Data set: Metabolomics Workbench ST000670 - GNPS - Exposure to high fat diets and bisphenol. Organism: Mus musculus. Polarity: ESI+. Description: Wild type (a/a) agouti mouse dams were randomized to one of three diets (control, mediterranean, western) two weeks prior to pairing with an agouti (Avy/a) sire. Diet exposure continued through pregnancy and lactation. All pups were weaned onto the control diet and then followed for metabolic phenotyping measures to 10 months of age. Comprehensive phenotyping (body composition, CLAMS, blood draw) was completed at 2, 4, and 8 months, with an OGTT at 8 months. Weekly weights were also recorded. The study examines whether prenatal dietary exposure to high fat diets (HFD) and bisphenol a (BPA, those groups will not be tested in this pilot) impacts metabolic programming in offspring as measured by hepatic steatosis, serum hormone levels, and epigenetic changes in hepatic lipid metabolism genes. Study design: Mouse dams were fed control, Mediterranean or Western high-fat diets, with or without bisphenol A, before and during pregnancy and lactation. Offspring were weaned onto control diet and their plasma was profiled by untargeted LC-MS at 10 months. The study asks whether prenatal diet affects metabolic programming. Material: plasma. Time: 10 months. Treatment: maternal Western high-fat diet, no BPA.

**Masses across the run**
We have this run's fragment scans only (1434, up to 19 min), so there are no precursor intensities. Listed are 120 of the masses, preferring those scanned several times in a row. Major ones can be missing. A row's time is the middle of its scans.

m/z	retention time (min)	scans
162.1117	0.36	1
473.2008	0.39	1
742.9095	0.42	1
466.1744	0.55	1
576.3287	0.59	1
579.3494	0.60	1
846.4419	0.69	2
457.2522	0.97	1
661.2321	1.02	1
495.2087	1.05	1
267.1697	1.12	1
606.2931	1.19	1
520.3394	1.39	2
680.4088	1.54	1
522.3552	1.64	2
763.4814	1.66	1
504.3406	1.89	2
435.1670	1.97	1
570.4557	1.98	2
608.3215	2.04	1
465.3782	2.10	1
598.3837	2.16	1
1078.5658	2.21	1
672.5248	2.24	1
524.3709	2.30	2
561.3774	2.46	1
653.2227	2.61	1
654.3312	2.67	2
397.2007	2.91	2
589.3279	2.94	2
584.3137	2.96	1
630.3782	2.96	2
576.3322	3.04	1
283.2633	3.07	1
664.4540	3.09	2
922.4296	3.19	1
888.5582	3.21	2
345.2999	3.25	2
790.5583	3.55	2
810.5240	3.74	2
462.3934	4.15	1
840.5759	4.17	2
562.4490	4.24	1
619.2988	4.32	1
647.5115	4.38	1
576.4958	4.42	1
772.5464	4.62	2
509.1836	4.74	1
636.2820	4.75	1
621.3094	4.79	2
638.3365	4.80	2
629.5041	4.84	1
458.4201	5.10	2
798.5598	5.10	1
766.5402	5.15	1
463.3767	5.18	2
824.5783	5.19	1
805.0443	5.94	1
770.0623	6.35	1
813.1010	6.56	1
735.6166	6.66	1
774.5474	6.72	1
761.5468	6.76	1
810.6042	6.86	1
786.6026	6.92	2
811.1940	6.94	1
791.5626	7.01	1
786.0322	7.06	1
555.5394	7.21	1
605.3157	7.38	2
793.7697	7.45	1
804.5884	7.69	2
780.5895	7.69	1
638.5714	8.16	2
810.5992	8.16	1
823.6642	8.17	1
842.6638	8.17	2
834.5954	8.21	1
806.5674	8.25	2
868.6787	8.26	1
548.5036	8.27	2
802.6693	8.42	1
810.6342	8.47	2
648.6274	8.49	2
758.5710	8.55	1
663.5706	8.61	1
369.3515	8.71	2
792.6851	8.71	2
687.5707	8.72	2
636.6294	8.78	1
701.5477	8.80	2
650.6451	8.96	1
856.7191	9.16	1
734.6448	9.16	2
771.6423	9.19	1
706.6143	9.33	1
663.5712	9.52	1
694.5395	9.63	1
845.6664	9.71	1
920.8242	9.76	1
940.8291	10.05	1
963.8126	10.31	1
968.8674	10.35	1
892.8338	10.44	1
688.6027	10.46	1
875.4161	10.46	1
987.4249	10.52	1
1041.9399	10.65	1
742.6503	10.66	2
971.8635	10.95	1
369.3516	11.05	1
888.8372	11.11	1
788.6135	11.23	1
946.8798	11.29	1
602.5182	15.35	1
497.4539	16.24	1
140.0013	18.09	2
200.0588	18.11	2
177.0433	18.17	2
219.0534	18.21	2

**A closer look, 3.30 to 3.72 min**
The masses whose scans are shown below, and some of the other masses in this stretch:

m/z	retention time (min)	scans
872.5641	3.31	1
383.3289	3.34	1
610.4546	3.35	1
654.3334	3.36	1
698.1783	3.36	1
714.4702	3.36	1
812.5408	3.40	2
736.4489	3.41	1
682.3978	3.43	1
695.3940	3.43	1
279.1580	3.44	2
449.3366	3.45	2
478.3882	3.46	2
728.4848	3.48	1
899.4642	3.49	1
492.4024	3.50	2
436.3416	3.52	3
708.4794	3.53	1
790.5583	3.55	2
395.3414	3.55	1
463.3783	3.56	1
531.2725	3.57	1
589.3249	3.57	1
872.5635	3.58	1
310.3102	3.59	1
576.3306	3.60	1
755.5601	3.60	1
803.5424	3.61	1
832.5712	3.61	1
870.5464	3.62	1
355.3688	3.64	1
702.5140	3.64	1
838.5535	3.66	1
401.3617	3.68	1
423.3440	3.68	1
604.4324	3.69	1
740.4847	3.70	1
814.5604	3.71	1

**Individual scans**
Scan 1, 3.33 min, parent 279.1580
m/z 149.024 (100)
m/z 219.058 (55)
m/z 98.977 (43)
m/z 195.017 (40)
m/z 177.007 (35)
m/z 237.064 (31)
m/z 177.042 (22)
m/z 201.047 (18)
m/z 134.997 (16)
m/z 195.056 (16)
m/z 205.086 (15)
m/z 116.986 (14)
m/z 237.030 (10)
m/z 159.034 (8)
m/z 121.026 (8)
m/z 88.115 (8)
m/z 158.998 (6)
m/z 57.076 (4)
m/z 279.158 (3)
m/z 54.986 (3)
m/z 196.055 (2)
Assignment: Likely formula C16H22O4 ([M+H]+, ion C16H23O4+). Much of the strong signal is not assigned to this ion.

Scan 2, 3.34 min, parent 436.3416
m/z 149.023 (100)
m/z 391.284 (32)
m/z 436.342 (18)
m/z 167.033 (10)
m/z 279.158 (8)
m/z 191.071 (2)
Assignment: Likely formula C26H42O4 ([M+NH4]+, ion C26H46NO4+). Likely class: Benzene and substituted derivatives. This scan alone may not settle the call.
Fragment ions:
  149.023: C8H5O3+
  279.158: C16H23O4+
  391.284: C24H39O4+
  436.342: precursor

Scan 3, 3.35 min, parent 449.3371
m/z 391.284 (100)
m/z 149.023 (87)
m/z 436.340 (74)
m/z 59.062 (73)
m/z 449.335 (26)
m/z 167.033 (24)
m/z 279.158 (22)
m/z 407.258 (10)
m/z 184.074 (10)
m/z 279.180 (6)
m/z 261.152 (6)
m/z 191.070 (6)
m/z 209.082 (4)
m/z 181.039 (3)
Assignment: Ion formula probably C26H45N2O4+. This ion alone may not settle the call.
Fragment ions:
  149.023: C8H5O3+
  191.070: C11H11O3+
  279.158: C16H23O4+
  391.284: C24H39O4+
  449.335: precursor

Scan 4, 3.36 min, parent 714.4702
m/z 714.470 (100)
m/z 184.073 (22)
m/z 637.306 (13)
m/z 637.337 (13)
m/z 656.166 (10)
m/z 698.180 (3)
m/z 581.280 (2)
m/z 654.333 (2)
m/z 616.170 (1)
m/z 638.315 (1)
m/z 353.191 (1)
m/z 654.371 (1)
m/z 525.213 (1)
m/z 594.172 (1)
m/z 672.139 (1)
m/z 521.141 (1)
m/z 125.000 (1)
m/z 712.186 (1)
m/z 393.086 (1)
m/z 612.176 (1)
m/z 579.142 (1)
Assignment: Ion formula probably C38H69NO9P+.

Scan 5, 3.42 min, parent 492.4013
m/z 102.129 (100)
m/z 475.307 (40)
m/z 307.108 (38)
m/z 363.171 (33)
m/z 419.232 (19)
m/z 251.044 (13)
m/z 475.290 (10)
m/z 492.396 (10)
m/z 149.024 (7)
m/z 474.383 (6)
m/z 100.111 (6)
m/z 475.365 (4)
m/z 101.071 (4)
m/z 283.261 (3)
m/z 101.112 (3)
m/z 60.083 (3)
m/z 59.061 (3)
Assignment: Ion formula probably C30H54NO4+. This scan alone may not settle the call. Much of the strong signal is not assigned to this ion.

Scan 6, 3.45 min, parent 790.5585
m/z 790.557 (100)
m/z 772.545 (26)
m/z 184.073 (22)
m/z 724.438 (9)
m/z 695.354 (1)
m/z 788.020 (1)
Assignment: Ion formula probably C42H81NO10P+. Likely class: Glycerophospholipids.
Fragment ions:
  772.545: C42H79NO9P+
  790.557: precursor

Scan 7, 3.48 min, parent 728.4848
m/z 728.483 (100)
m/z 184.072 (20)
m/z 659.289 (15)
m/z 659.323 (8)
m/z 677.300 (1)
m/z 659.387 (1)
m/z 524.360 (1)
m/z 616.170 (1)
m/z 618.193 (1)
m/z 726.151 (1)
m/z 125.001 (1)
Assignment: Ion formula probably C39H71NO9P+.

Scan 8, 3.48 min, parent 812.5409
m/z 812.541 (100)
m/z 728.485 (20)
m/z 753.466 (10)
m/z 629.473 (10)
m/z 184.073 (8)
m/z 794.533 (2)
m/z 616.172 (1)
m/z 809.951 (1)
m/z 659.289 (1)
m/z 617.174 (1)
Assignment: Tentatively the lipid PC 34:2;O2 (C42H80NO10P, [M+Na]+).
Fragment ions:
  753.466: C39H71NaO10P+
  794.533: C42H78NNaO9P+
  812.541: precursor

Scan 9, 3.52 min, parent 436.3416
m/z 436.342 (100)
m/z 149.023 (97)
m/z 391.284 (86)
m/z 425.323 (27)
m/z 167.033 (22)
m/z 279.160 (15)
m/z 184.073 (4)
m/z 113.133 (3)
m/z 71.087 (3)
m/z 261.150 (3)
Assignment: Likely formula C26H42O4 ([M+NH4]+, ion C26H46NO4+). Likely class: Benzene and substituted derivatives.
Fragment ions:
  149.023: C8H5O3+
  279.160: C16H23O4+
  391.284: C24H39O4+
  436.342: precursor

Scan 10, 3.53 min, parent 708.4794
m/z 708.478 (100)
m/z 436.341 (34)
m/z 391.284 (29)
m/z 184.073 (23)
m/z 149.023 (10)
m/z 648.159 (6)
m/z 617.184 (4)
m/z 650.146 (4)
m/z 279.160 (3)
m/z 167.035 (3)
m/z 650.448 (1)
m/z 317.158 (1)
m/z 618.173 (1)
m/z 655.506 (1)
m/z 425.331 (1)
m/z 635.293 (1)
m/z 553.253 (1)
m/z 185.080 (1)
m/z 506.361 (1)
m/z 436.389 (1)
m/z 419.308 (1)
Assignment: Tentatively the lipid PC 28:1;O2 (C36H71NO10P, [M]+). This scan alone may not settle the call.
Fragment ions:
  149.023: C8H5O3+
  279.160: C16H23O4+
  317.158: C15H25O7+
  436.341: C26H46NO4+
  708.478: precursor

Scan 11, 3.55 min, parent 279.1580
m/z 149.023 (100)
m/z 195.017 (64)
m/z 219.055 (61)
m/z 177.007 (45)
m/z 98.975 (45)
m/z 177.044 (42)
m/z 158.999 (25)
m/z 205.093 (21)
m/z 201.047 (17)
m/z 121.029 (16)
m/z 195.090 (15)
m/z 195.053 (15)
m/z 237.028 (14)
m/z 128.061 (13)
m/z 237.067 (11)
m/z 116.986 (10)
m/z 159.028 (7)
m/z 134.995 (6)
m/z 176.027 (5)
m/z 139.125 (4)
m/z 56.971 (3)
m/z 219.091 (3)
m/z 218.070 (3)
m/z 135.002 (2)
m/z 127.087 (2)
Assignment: Composition C16H23O4+; not identified further. Possibly formed in the source. Much of the strong signal is not assigned to this ion.

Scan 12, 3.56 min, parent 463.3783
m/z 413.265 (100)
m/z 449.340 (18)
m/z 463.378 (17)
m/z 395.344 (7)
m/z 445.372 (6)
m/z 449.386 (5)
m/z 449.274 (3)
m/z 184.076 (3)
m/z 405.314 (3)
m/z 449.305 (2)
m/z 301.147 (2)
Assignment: Ion formula probably C29H51O4+. This scan alone may not settle the call. Much of the strong signal is not assigned to this ion.

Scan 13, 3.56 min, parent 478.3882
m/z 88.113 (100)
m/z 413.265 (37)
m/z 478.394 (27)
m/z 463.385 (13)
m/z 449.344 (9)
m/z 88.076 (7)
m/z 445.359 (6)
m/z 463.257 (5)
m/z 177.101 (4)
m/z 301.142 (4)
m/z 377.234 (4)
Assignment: Composition C29H52NO4+; not identified further. This scan alone may not settle the call.
Fragment ions:
  88.076: C4H10NO+
  88.113: C5H14N+
  478.394: precursor

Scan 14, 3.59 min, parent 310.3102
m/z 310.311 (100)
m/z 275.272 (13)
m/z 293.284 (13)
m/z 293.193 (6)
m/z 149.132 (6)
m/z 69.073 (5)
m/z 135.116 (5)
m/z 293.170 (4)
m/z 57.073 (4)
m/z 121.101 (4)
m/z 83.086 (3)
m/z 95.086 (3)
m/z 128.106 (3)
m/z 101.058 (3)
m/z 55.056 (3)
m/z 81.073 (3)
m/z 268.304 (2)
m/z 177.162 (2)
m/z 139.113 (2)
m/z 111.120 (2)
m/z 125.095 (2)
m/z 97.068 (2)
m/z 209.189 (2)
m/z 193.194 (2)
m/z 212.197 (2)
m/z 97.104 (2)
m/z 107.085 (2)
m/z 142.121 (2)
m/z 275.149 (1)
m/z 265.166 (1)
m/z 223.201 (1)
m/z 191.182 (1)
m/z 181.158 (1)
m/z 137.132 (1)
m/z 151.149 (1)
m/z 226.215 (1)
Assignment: Composition C20H40NO+; not identified further. This scan alone may not settle the call.

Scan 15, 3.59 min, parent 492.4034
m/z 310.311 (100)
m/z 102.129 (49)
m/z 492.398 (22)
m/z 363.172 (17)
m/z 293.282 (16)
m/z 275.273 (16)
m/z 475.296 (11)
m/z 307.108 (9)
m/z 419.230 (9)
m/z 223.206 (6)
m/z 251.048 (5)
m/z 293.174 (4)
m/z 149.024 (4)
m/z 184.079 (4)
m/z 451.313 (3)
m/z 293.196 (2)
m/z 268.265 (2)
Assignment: Ion formula probably C30H54NO4+. This scan alone may not settle the call.
Fragment ions:
  102.129: C6H16N+
  149.024: C8H5O3+
  223.206: C15H27O+
  275.273: C20H35+
  293.174: C17H25O4+
  310.311: C20H40NO+

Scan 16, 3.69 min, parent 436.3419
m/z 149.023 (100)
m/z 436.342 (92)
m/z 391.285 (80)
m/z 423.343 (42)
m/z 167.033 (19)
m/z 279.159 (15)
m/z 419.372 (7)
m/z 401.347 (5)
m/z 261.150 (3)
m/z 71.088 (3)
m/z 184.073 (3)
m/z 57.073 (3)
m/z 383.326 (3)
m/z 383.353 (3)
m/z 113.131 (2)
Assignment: Ion formula probably C26H46NO4+. This spectrum alone may not be enough to confirm it.
Fragment ions:
  149.023: C8H5O3+
  279.159: C16H23O4+
  391.285: C24H39O4+
  436.342: precursor

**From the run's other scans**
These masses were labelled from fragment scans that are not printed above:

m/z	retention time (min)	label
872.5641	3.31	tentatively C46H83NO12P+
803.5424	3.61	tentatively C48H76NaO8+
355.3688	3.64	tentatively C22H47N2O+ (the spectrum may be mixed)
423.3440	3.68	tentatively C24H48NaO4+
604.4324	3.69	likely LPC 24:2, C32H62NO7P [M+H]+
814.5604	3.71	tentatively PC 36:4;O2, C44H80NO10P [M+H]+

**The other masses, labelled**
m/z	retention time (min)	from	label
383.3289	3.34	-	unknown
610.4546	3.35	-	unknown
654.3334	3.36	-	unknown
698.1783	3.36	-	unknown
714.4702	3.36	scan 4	tentatively C38H69NO9P+
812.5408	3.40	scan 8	tentatively PC 34:2;O2, C42H80NO10P [M+Na]+
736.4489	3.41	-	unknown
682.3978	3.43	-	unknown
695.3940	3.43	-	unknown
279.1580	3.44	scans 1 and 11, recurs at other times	probably C16H22O4 [M+H]+ (the spectrum may be mixed) (perhaps background, or a peak's tail)
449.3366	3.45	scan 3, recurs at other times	tentatively C26H45N2O4+ (perhaps background, or a peak's tail)
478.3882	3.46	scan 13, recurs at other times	probably C29H52NO4+ (perhaps background, or a peak's tail)
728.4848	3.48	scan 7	tentatively C39H71NO9P+
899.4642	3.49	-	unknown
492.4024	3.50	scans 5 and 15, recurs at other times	tentatively C30H54NO4+ (the spectrum may be mixed) (perhaps background, or a peak's tail)
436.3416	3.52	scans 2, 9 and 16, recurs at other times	probably C26H42O4 [M+NH4]+ (perhaps background, or a peak's tail)
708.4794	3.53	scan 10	tentatively PC 28:1;O2, C36H71NO10P [M]+
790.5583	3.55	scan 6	tentatively C42H81NO10P+
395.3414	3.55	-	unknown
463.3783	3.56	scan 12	tentatively C29H51O4+ (the spectrum may be mixed)
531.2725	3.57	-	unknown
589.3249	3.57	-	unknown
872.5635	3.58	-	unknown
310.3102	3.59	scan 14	probably C20H40NO+
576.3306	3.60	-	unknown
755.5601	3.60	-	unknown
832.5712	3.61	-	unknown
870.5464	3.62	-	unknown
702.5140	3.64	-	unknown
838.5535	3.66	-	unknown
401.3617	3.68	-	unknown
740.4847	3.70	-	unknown